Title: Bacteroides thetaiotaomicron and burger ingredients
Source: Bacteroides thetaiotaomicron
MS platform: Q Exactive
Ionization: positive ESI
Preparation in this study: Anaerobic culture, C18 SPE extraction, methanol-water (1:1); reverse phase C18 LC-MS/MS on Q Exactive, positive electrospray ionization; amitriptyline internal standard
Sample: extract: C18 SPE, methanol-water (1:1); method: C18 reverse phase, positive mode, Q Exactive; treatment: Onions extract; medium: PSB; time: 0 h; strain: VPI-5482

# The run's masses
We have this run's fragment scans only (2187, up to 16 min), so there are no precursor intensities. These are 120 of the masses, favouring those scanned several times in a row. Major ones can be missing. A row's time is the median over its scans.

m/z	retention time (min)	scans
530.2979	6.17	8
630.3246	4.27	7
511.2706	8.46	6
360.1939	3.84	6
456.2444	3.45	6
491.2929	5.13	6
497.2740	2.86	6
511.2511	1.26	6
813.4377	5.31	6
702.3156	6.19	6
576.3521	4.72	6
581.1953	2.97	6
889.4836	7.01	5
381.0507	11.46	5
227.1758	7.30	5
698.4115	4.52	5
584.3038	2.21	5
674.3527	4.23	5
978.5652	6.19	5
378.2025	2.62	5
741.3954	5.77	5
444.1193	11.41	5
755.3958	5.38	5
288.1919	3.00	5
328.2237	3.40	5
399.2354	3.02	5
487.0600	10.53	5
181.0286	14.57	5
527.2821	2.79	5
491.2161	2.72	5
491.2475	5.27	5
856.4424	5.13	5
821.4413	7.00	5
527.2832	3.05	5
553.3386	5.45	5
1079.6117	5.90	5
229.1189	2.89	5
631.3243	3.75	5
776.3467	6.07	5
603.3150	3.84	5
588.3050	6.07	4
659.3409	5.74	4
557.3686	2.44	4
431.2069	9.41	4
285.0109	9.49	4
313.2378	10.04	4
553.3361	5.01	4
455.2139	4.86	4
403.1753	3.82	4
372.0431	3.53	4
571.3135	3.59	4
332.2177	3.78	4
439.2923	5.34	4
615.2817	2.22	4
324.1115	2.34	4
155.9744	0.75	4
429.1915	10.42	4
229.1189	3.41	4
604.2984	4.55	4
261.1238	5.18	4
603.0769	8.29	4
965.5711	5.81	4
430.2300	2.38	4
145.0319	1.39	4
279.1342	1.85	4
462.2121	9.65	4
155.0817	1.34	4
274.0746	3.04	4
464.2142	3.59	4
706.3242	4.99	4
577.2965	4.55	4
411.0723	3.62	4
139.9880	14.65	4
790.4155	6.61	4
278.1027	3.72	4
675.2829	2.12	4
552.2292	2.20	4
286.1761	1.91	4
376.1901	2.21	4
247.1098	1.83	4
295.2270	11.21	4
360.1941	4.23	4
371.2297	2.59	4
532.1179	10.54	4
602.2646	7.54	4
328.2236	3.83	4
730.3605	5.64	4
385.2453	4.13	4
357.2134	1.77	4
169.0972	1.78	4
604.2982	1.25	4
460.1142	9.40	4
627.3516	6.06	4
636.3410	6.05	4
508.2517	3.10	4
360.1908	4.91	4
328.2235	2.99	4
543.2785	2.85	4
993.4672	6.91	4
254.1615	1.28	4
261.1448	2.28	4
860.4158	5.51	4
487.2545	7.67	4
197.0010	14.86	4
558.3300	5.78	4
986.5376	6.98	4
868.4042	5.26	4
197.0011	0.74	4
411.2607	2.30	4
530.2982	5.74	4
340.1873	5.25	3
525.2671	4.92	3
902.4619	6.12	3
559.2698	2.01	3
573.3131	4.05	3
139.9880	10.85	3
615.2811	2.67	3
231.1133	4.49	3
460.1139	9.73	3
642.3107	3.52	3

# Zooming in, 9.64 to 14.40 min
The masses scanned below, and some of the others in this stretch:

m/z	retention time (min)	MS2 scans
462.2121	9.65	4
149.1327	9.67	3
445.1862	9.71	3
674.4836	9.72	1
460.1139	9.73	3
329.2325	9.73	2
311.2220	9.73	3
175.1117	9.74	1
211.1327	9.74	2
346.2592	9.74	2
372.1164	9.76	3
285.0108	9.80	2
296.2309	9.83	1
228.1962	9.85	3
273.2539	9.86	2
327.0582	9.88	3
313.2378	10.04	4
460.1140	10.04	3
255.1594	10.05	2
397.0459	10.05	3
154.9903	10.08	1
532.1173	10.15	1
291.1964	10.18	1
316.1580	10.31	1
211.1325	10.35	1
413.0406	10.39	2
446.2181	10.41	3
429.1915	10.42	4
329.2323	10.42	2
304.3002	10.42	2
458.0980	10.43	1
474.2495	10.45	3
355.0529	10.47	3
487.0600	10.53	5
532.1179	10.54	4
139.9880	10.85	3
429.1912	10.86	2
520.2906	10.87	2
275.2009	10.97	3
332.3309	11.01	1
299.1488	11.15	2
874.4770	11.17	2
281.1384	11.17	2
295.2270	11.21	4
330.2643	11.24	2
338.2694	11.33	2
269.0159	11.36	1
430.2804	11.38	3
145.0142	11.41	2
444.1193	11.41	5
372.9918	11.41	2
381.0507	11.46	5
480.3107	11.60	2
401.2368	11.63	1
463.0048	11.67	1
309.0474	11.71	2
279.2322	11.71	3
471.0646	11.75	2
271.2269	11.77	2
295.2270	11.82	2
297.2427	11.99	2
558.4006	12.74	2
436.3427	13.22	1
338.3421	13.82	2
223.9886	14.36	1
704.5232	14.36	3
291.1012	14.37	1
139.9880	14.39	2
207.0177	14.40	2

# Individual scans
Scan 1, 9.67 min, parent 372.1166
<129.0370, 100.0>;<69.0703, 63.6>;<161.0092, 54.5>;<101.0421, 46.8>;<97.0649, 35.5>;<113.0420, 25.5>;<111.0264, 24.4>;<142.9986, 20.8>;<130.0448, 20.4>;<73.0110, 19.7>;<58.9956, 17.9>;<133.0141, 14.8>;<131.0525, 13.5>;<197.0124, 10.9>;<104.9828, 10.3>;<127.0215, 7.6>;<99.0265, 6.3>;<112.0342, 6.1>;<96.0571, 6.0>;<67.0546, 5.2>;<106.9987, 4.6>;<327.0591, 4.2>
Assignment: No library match. No confident formula. Low-mass fragments fit 97.0649 C6H9O+, 69.0703 C5H9+, 67.0546 C5H7+.

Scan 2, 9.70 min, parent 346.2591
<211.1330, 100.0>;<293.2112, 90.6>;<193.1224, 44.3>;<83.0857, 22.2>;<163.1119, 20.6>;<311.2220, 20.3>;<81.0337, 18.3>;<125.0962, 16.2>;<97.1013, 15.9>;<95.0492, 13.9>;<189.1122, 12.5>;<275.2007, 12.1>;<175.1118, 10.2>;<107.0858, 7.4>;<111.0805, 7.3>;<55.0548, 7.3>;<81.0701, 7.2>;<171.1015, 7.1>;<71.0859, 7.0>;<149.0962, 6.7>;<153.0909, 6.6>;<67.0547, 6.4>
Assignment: Ion C18H36NO5+, likely [M+NH4]+ of C18H32O5; structure open.
Assigned peaks:
  55.0548: C4H7+
  67.0547: C5H7+
  71.0859: C5H11+
  81.0337: C5H5O+
  81.0701: C6H9+
  83.0857: C6H11+
  95.0492: C6H7O+
  97.1013: C7H13+
  107.0858: C8H11+
  111.0805: C7H11O+
  125.0962: C8H13O+
  149.0962: C10H13O+
  153.0909: C9H13O2+
  163.1119: C11H15O+
  171.1015: C9H15O3+
  175.1118: C12H15O+
  189.1122: C9H17O4+
  275.2007: C18H27O2+
  293.2112: C18H29O3+
  311.2220: C18H31O4+

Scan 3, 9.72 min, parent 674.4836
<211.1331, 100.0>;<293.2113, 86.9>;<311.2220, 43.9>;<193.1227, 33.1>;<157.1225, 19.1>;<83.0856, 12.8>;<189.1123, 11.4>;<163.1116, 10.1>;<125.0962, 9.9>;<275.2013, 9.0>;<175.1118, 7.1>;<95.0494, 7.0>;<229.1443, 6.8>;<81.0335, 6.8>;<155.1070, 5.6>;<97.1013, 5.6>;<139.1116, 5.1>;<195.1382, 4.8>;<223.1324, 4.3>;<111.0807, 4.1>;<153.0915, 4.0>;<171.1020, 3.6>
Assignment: Appears at about the same time as scan 2, and the two masses fit one molecule, C18H32O5, as [M+NH4]+ there and [2M+NH4]+ here. So this ion is probably C36H68NO10+.
Assigned peaks:
  81.0335: C5H5O+
  83.0856: C6H11+
  95.0494: C6H7O+
  97.1013: C7H13+
  111.0807: C7H11O+
  125.0962: C8H13O+
  139.1116: C9H15O+
  153.0915: C9H13O2+
  155.1070: C9H15O2+
  157.1225: C9H17O2+
  163.1116: C11H15O+
  175.1118: C12H15O+
  189.1123: C9H17O4+
  193.1227: C12H17O2+
  195.1382: C12H19O2+
  211.1331: C12H19O3+
  223.1324: C13H19O3+
  229.1443: C12H21O4+
  275.2013: C18H27O2+
  293.2113: C18H29O3+
  311.2220: C18H31O4+

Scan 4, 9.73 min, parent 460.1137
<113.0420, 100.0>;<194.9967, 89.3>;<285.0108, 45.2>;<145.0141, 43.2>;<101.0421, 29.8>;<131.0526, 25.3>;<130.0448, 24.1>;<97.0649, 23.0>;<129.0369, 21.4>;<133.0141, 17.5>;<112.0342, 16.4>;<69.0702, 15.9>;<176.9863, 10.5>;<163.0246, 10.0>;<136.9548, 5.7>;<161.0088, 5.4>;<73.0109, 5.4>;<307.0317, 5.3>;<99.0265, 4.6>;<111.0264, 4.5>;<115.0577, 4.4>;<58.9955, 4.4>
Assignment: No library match. No confident formula. Low-mass fragments fit 97.0649 C6H9O+, 69.0702 C5H9+.

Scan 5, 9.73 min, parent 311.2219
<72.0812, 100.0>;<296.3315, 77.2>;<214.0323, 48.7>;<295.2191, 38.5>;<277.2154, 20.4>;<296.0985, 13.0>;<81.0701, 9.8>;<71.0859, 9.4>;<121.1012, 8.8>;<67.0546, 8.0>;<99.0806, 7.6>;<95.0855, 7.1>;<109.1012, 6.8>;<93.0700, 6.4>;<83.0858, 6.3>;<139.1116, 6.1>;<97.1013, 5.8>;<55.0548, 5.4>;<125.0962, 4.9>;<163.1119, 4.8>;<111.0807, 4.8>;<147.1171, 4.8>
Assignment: Ion formula C18H31O4+; adduct and structure open. This scan alone may not settle the call. Much of the strong signal is not assigned to this ion.

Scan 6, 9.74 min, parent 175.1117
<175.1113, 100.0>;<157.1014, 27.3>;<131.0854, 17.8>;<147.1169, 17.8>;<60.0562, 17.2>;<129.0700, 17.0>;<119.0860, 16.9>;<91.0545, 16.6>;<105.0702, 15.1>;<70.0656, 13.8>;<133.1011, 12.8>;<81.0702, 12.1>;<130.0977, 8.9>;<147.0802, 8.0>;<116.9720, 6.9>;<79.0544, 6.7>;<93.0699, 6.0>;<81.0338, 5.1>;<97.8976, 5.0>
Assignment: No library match. No confident formula. Mass differences fit H2O to 157.1014, CO to 147.1169, C2H2O to 133.1011, C2H6O to 129.0700. Low-mass fragments fit 157.1014 C12H13+, 147.1169 C11H15+, 147.0802 C10H11O+, 133.1011 C10H13+, 131.0854 C10H11+, 129.0700 C10H9+, 119.0860 C9H11+, 105.0702 C8H9+, 93.0699 C7H9+, 91.0545 C7H7+, 81.0702 C6H9+, 81.0338 C5H5O+, 79.0544 C6H7+. Possible markers: 91.0545 (benzyl or tropylium).

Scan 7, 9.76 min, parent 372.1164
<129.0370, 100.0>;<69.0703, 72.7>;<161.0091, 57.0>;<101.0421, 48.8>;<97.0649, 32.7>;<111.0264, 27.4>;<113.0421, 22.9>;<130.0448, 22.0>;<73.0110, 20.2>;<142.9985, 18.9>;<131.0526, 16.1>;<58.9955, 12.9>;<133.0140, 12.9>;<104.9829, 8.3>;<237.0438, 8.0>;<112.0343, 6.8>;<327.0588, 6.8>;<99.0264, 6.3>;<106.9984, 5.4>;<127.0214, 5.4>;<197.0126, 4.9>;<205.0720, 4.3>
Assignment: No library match. No confident formula. Low-mass fragments fit 97.0649 C6H9O+, 69.0703 C5H9+.

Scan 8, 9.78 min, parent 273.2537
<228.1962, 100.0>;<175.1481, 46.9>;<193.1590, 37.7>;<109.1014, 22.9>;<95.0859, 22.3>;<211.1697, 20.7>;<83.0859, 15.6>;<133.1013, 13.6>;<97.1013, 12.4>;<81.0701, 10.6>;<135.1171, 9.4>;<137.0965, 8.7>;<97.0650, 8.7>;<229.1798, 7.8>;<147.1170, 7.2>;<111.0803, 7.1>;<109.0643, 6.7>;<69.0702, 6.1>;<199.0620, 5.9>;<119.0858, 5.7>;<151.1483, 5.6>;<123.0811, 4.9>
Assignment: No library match. Ranked ion formulas (unconfirmed): C15H33N2O2+, score 0.16. Mass differences fit C2H7N to 228.1962. Low-mass fragments fit 151.1483 C11H19+, 109.1014 C8H13+, 97.1013 C7H13+, 95.0859 C7H11+, 83.0859 C6H11+, 81.0701 C6H9+, 69.0702 C5H9+.

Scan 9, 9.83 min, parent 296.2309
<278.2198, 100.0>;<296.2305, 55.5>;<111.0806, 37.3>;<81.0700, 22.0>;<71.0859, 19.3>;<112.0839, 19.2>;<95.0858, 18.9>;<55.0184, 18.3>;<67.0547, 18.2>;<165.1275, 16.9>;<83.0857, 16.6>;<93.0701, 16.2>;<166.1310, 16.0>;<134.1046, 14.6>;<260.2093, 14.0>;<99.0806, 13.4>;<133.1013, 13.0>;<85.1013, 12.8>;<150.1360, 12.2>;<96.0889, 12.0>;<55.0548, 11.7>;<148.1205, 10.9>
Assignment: Ion formula C18H31O3+; adduct and structure open. What was isolated is the M+1 isotope of that ion.

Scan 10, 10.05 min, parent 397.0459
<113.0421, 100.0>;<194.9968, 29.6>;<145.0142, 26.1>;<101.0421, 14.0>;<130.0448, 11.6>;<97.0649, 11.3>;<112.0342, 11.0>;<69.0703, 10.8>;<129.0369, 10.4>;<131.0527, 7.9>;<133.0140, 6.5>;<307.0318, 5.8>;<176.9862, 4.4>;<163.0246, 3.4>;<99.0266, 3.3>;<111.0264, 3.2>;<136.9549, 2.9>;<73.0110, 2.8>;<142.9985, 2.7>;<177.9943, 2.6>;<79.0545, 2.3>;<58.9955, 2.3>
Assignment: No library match. No confident formula. Low-mass fragments fit 97.0649 C6H9O+, 69.0703 C5H9+.

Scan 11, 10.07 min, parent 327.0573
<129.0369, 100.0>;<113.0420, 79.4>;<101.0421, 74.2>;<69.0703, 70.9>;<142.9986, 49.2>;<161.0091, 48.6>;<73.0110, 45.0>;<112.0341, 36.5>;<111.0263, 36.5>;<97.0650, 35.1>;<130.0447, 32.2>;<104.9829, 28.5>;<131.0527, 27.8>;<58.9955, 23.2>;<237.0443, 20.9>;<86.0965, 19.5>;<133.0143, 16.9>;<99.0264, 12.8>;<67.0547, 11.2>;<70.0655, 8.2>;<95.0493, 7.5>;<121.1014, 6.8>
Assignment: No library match. No confident formula. Low-mass fragments fit 121.1014 C9H13+, 97.0650 C6H9O+, 95.0493 C6H7O+, 86.0965 C5H12N+, 70.0655 C4H8N+, 69.0703 C5H9+, 67.0547 C5H7+. Possible markers: 86.0965 (leucine or isoleucine immonium).

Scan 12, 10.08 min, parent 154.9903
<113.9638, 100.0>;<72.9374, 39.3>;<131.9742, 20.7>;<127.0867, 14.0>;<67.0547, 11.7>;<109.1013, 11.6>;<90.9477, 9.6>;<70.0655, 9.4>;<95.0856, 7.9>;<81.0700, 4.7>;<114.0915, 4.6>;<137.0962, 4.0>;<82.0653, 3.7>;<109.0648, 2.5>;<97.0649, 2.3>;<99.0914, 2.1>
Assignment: Probably not a sample metabolite as such: iron adduct ion, FeC4H7N2O+.

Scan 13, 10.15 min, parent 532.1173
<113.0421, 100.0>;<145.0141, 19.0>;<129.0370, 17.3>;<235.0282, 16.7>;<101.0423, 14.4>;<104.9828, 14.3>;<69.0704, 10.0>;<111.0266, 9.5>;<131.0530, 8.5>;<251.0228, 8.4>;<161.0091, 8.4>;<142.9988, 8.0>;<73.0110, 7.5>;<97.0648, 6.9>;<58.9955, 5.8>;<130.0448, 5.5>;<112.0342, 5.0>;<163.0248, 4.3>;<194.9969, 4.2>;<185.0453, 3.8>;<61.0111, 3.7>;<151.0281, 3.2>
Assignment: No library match. No confident formula. Low-mass fragments fit 97.0648 C6H9O+, 69.0704 C5H9+.

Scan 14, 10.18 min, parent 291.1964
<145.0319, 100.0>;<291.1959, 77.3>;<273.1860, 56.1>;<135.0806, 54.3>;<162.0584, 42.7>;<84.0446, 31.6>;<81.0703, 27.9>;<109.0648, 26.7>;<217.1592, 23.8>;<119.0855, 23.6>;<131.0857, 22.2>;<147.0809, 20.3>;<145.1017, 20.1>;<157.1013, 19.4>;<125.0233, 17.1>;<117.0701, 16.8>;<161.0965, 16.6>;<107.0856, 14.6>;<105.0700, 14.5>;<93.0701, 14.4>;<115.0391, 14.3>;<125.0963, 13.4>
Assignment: Best ion formula, uncertain: C18H27O3+.
Assigned peaks:
  81.0703: C6H9+
  93.0701: C7H9+
  105.0700: C8H9+
  107.0856: C8H11+
  109.0648: C7H9O+
  115.0391: C5H7O3+
  117.0701: C9H9+
  119.0855: C9H11+
  125.0233: C6H5O3+
  125.0963: C8H13O+
  131.0857: C10H11+
  135.0806: C9H11O+
  145.1017: C11H13+
  147.0809: C10H11O+
  157.1013: C12H13+
  161.0965: C11H13O+
  217.1592: C15H21O+
  273.1860: C18H25O2+
  291.1959: precursor

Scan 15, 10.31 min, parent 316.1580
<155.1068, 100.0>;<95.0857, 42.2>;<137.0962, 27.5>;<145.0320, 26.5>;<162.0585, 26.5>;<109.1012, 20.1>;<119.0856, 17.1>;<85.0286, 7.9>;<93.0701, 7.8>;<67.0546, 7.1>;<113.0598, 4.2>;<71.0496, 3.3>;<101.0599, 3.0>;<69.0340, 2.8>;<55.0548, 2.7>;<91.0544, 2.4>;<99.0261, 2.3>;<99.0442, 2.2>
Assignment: Ion C15H26NO4S+, likely [M+H]+ of C15H25NO4S; structure open. Class: Carboxylic acids and derivatives.
Assigned peaks:
  67.0546: C5H7+
  85.0286: C4H5O2+
  93.0701: C7H9+
  95.0857: C7H11+
  109.1012: C8H13+
  113.0598: C6H9O2+
  119.0856: C9H11+
  137.0962: C9H13O+
  145.0320: C6H9O2S+
  155.1068: C9H15O2+
  162.0585: C6H12NO2S+
Candidates for C15H25NO4S [M+H]+, with the chance of each:
  C=CCSCC(NC(=O)CCC(=O)CCC(C)C)C(=O)O (in silico) 10%
  not listed 90%

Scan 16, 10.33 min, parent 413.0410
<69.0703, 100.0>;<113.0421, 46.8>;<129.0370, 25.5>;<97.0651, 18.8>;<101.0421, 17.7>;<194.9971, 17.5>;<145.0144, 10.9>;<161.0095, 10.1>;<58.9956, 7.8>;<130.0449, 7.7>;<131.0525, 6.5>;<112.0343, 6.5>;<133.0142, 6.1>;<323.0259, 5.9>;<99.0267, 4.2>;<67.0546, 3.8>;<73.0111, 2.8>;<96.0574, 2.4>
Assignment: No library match. No confident formula. Low-mass fragments fit 97.0651 C6H9O+, 69.0703 C5H9+.

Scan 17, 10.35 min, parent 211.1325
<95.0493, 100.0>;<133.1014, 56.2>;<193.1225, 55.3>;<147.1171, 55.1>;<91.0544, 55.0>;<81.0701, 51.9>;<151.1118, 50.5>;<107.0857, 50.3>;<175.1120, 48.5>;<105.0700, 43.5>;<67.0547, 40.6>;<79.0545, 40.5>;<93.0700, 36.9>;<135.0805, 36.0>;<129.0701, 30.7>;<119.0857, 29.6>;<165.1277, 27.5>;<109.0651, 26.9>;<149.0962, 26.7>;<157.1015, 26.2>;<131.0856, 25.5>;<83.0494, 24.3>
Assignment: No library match. No confident formula. Mass differences fit H2O to 193.1225, 2 H2O to 175.1120, C2H4O2 to 151.1118, CH2O2 + H2O to 147.1171. Low-mass fragments fit 165.1277 C11H17O+, 151.1118 C10H15O+, 149.0962 C10H13O+, 147.1171 C11H15+, 135.0805 C9H11O+, 133.1014 C10H13+, 119.0857 C9H11+, 109.0651 C7H9O+, 107.0857 C8H11+, 105.0700 C8H9+, 95.0493 C6H7O+, 93.0700 C7H9+, 91.0544 C7H7+, 83.0494 C5H7O+, 81.0701 C6H9+, 79.0545 C6H7+, 67.0547 C5H7+. Possible markers: 91.0544 (benzyl or tropylium).

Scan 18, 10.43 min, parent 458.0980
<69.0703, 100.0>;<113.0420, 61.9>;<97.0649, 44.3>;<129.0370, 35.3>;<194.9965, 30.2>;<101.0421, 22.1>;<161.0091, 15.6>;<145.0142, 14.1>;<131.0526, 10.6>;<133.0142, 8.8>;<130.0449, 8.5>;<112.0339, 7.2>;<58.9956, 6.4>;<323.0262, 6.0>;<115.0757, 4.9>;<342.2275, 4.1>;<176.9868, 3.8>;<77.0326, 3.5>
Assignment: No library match. No confident formula. Low-mass fragments fit 97.0649 C6H9O+, 69.0703 C5H9+.

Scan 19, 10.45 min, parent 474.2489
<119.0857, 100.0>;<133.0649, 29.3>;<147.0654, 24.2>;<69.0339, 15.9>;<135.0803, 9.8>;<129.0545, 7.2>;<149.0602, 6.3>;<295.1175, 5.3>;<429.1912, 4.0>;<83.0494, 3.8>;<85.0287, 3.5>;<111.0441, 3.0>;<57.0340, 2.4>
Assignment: Best ion formula, uncertain: C26H36NO7+. Another ion of the same compound would help confirm this.
Assigned peaks:
  69.0339: C4H5O+
  119.0857: C9H11+
  129.0545: C6H9O3+
  133.0649: C9H9O+
  135.0803: C9H11O+
  147.0654: C6H11O4+
  149.0602: C9H9O2+
  295.1175: C15H19O6+

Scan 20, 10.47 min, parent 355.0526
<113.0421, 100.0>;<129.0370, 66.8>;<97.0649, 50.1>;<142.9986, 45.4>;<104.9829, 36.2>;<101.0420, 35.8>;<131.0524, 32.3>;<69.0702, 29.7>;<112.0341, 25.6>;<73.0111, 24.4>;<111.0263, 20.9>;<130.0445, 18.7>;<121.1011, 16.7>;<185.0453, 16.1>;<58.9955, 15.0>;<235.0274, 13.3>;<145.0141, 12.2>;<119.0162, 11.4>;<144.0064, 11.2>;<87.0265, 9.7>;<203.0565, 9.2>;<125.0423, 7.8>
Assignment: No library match. Ranked ion formulas (unconfirmed): C12H19O8S2+, score 0.44. Low-mass fragments fit 121.1011 C9H13+, 97.0649 C6H9O+, 69.0702 C5H9+.

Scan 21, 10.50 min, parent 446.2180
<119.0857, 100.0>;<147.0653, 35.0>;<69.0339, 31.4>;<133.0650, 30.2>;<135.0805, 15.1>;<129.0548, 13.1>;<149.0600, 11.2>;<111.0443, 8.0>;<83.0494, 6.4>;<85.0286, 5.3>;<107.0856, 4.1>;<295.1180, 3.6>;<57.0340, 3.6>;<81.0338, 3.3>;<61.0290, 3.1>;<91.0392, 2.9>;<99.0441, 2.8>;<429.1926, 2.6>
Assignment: Best ion formula, uncertain: C24H32NO7+. Another ion of the same compound would help confirm this.
Assigned peaks:
  69.0339: C4H5O+
  83.0494: C5H7O+
  85.0286: C4H5O2+
  107.0856: C8H11+
  111.0443: C6H7O2+
  119.0857: C9H11+
  129.0548: C6H9O3+
  133.0650: C9H9O+
  135.0805: C9H11O+
  147.0653: C6H11O4+
  149.0600: C9H9O2+

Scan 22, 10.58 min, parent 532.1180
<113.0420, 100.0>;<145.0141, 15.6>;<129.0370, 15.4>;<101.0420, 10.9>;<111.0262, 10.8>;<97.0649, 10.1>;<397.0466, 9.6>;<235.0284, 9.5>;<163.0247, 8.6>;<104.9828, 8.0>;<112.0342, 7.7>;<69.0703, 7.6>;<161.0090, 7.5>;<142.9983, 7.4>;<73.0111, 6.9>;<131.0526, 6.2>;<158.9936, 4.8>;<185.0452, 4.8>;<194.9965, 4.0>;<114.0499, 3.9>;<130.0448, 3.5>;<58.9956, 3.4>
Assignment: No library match. No confident formula. Low-mass fragments fit 97.0649 C6H9O+, 69.0703 C5H9+.

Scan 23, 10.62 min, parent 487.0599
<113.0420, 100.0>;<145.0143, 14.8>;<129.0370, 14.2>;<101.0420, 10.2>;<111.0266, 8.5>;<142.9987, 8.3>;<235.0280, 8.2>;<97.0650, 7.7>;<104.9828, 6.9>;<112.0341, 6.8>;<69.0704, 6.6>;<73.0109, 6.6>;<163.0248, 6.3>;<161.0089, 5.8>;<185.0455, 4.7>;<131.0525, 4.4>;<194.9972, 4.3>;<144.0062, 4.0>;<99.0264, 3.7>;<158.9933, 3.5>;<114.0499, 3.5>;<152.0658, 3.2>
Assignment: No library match. No confident formula. Low-mass fragments fit 97.0650 C6H9O+, 69.0704 C5H9+.

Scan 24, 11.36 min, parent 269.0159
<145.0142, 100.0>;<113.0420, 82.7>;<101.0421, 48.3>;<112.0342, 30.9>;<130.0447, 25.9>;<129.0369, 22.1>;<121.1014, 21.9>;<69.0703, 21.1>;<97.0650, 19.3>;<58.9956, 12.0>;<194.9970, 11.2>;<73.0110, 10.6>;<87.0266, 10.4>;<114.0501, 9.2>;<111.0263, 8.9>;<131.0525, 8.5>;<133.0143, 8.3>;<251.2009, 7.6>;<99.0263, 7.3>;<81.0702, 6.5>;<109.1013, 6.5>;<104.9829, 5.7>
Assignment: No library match. Ranked ion formulas (unconfirmed): C8H13O6S2+, score 0.17.

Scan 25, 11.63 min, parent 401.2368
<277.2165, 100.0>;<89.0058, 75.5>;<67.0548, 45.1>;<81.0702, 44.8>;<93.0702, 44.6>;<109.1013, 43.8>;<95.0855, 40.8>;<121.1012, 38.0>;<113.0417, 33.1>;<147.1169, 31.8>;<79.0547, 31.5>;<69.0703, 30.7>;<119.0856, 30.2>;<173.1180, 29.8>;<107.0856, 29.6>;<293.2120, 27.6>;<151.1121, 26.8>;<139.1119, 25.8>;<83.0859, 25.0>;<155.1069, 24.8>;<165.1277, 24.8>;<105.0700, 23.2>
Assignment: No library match. Ranked ion formulas (unconfirmed): C21H37O5S+, score 0.47. Low-mass fragments fit 165.1277 C11H17O+, 155.1069 C9H15O2+, 151.1121 C10H15O+, 147.1169 C11H15+, 139.1119 C9H15O+, 121.1012 C9H13+, 119.0856 C9H11+, 109.1013 C8H13+, 107.0856 C8H11+, 105.0700 C8H9+, 95.0855 C7H11+, 93.0702 C7H9+, 83.0859 C6H11+, 81.0702 C6H9+, 79.0547 C6H7+, 69.0703 C5H9+, 67.0548 C5H7+.

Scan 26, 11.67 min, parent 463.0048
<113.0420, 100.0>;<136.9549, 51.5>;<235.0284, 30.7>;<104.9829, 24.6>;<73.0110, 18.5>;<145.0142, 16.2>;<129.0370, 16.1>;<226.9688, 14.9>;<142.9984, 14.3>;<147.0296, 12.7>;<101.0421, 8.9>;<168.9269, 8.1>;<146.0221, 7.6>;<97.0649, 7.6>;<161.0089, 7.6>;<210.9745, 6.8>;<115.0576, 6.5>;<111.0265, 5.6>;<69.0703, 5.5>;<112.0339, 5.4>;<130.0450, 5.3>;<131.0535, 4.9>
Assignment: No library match. No confident formula. Low-mass fragments fit 97.0649 C6H9O+, 69.0703 C5H9+.

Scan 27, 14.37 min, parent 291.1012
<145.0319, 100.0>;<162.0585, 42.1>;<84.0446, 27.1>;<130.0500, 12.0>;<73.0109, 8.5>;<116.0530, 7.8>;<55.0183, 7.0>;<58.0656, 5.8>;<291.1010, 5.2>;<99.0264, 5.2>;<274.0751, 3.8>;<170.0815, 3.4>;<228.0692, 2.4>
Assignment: Tentatively CC=CSCC(NC(=O)CCC(N)C(=O)O)C(=O)O or a related isomer (C11H18N2O5S, [M+H]+).
Assigned peaks:
  55.0183: C3H3O+
  58.0656: C3H8N+
  73.0109: C3H5S+
  84.0446: C4H6NO+
  99.0264: C5H7S+
  116.0530: C5H10NS+
  130.0500: C5H8NO3+
  145.0319: C6H9O2S+
  162.0585: C6H12NO2S+
  291.1010: precursor
Candidates for C11H18N2O5S [M+H]+, with the chance of each:
  CC=CSCC(NC(=O)CCC(N)C(=O)O)C(=O)O 39%
  not listed 61%

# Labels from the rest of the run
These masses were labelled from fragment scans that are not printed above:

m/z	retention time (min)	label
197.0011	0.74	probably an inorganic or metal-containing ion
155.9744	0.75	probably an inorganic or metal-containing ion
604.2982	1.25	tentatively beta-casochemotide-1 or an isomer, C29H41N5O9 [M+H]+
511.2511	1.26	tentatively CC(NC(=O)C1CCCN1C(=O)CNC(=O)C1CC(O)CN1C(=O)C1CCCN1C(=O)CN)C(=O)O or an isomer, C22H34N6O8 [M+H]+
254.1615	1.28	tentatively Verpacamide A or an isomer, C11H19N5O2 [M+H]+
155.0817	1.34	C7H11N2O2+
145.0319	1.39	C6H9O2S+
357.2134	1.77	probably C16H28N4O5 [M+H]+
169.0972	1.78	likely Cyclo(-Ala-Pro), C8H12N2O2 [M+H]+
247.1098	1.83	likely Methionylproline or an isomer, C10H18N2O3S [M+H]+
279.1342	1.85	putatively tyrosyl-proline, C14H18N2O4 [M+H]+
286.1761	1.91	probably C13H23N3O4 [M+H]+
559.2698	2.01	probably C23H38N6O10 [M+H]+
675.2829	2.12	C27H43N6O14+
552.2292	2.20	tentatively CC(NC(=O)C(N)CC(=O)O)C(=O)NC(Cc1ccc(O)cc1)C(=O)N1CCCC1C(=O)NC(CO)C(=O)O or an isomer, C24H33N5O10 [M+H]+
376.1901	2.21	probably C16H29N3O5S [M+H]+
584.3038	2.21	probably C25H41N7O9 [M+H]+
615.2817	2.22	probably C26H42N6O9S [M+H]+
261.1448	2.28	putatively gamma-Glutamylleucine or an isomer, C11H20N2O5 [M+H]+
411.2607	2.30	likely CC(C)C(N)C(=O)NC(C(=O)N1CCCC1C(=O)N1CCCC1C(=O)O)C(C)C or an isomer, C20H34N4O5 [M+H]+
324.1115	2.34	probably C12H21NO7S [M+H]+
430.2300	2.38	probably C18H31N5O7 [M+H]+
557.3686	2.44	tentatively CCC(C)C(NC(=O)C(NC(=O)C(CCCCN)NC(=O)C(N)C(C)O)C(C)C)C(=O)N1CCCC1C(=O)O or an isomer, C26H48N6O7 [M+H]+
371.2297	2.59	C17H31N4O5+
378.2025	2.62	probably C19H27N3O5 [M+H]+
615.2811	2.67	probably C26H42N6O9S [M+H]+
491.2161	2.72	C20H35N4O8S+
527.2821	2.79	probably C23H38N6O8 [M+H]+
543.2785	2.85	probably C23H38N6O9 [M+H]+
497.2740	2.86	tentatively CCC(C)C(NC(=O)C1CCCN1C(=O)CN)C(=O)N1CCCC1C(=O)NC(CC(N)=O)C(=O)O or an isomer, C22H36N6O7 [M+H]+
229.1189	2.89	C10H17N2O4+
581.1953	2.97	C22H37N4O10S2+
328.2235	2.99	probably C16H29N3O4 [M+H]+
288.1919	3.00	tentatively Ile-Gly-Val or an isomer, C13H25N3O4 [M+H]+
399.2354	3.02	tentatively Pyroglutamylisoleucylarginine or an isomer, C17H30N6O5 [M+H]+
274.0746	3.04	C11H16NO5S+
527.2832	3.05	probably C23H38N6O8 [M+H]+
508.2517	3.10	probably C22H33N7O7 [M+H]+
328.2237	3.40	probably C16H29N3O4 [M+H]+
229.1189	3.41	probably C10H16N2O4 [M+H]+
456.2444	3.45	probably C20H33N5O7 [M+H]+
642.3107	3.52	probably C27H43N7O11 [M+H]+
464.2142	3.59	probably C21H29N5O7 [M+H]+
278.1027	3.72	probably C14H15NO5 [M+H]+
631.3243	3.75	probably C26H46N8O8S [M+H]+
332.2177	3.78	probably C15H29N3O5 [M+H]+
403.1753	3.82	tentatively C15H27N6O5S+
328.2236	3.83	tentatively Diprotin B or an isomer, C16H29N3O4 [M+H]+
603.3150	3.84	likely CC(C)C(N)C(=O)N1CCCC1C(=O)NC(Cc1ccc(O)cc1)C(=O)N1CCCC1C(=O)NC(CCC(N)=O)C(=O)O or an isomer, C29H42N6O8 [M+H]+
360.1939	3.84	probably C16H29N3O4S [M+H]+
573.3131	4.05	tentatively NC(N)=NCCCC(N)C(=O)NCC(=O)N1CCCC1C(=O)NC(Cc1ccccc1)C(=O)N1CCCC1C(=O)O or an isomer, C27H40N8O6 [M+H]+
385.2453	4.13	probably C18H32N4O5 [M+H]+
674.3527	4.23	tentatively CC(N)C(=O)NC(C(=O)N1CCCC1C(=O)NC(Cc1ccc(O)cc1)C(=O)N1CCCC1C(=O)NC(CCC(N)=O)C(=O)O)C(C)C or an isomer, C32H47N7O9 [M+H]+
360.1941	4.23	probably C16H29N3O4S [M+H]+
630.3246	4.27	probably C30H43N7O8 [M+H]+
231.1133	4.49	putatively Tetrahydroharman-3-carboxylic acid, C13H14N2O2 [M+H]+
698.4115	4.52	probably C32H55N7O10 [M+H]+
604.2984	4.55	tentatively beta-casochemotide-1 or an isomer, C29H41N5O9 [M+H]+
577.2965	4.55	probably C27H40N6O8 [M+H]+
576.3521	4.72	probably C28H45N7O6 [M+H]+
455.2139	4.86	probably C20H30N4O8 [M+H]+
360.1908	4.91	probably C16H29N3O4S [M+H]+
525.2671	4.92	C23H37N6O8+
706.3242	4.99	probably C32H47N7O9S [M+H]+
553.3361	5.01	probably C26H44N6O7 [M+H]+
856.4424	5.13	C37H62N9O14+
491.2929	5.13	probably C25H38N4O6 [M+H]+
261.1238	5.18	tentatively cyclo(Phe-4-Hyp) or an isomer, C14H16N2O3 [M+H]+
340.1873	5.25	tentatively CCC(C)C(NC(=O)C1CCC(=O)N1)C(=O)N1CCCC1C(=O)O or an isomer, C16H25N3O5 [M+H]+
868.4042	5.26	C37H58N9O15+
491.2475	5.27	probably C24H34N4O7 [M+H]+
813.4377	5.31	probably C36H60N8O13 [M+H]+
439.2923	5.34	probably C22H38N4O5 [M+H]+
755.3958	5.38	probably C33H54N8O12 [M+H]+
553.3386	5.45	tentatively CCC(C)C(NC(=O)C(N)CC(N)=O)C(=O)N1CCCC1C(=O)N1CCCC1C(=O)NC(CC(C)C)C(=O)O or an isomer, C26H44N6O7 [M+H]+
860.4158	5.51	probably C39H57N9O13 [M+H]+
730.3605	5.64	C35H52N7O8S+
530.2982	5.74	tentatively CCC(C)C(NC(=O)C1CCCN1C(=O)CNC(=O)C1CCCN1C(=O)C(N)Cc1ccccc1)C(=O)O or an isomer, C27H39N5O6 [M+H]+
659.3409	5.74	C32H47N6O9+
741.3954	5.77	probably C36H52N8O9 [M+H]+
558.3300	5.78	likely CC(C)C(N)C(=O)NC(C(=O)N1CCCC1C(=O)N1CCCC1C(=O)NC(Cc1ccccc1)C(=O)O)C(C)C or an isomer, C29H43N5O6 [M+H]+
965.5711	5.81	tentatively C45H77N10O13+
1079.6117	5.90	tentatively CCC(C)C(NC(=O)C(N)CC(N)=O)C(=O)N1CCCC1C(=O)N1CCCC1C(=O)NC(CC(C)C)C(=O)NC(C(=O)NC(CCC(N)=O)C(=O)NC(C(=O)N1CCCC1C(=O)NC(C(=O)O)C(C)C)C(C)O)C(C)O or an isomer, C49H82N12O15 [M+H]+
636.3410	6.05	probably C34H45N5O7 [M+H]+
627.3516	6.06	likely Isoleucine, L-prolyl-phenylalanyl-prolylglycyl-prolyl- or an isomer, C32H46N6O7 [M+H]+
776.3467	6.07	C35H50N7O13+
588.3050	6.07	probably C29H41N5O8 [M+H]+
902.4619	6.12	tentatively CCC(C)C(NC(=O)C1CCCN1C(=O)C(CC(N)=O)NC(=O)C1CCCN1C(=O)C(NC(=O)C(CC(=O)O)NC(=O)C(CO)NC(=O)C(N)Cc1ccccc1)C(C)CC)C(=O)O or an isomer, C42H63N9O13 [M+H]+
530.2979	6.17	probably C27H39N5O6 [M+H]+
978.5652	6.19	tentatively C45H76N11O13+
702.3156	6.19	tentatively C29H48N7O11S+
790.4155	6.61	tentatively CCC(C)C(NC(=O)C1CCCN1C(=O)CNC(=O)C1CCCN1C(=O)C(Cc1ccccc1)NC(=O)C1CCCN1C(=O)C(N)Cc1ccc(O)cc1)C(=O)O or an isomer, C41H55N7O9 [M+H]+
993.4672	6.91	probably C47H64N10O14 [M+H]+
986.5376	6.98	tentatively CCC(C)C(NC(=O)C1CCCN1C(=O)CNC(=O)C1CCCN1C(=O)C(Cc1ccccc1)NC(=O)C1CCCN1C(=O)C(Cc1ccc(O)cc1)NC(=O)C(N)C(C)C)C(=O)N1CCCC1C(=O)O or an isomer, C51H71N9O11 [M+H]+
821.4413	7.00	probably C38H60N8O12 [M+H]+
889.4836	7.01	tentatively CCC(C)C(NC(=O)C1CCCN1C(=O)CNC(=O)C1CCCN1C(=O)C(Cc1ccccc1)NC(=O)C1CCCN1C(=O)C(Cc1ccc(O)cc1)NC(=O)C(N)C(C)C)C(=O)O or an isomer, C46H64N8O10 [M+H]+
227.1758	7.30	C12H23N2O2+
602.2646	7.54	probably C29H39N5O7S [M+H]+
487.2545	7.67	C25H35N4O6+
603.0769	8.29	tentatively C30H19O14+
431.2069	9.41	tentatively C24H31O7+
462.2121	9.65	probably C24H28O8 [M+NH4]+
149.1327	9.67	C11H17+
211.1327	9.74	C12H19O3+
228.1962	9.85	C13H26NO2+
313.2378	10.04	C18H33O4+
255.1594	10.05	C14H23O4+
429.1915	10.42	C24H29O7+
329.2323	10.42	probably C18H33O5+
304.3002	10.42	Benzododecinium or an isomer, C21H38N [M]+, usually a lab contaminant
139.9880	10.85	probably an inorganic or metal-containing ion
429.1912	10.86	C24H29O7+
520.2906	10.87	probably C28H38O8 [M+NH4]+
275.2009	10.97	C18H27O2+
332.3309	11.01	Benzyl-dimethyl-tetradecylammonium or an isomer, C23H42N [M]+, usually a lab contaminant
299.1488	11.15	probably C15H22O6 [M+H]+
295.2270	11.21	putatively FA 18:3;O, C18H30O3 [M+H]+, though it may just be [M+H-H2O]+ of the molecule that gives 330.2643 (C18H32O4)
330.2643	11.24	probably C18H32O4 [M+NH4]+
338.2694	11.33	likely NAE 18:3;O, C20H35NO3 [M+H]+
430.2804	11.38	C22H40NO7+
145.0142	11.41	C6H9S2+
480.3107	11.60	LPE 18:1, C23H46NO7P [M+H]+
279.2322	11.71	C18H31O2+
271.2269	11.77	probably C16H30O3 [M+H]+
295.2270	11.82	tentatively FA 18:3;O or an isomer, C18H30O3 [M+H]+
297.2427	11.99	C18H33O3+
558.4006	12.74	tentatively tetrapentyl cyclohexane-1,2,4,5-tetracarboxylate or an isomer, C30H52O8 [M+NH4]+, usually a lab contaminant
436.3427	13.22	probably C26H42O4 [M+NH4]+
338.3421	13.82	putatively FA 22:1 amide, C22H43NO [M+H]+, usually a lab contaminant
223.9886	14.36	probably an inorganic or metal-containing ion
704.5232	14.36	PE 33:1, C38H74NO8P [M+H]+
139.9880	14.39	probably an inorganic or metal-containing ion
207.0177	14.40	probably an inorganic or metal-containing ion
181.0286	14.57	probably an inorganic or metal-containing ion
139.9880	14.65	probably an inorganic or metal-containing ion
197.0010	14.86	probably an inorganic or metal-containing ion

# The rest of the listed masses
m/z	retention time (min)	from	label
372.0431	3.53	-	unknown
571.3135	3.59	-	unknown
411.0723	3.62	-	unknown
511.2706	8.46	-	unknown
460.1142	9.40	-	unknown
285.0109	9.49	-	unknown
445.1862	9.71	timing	probably [M+H]+ of the molecule that gives 462.2121 (C24H28O8)
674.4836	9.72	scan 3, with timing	probably [2M+NH4]+ of the molecule that gives 346.2592 (C18H32O5)
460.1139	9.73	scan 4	unknown
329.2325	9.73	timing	probably [M+H]+ of the molecule that gives 346.2592 (C18H32O5)
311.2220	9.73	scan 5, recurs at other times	probably C18H31O4+ (the spectrum may be mixed) (perhaps background, or a peak's tail)
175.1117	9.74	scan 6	unknown
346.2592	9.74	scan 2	probably C18H32O5 [M+NH4]+
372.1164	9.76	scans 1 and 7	unknown
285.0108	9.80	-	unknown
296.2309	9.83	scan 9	perhaps an isotope peak of C18H31O3+
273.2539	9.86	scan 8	unknown
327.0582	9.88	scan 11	unknown
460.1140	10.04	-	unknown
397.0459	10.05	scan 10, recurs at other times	unknown (perhaps background, or a peak's tail)
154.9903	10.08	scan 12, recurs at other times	probably an iron adduct ion (perhaps background, or a peak's tail)
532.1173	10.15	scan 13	unknown
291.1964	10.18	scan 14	tentatively C18H27O3+
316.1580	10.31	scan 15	probably C15H25NO4S [M+H]+
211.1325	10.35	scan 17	unknown
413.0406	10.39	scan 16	unknown
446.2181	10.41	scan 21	tentatively C24H32NO7+
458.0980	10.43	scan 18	unknown
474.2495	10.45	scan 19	tentatively C26H36NO7+
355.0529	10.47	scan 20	unknown
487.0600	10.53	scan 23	unknown
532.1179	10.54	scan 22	unknown
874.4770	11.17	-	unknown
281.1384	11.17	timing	probably [M+H-H2O]+ of the molecule that gives 299.1488 (C15H22O6)
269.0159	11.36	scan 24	unknown
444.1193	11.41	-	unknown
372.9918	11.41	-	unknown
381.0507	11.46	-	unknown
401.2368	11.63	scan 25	unknown
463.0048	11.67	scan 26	unknown
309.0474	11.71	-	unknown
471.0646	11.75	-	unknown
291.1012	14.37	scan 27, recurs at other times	tentatively CC=CSCC(NC(=O)CCC(N)C(=O)O)C(=O)O or an isomer, C11H18N2O5S [M+H]+ (perhaps background, or a peak's tail)

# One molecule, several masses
- At 9.65 min, 2 masses probably come from one molecule, C24H28O8: 462.2121 [M+NH4]+ and 445.1862 [M+H]+.
- At 9.74 min, 3 masses probably come from one molecule, C18H32O5: 346.2592 [M+NH4]+, 329.2325 [M+H]+ and 674.4836 [2M+NH4]+.
- At 11.15 min, 2 masses probably come from one molecule, C15H22O6: 299.1488 [M+H]+ and 281.1384 [M+H-H2O]+.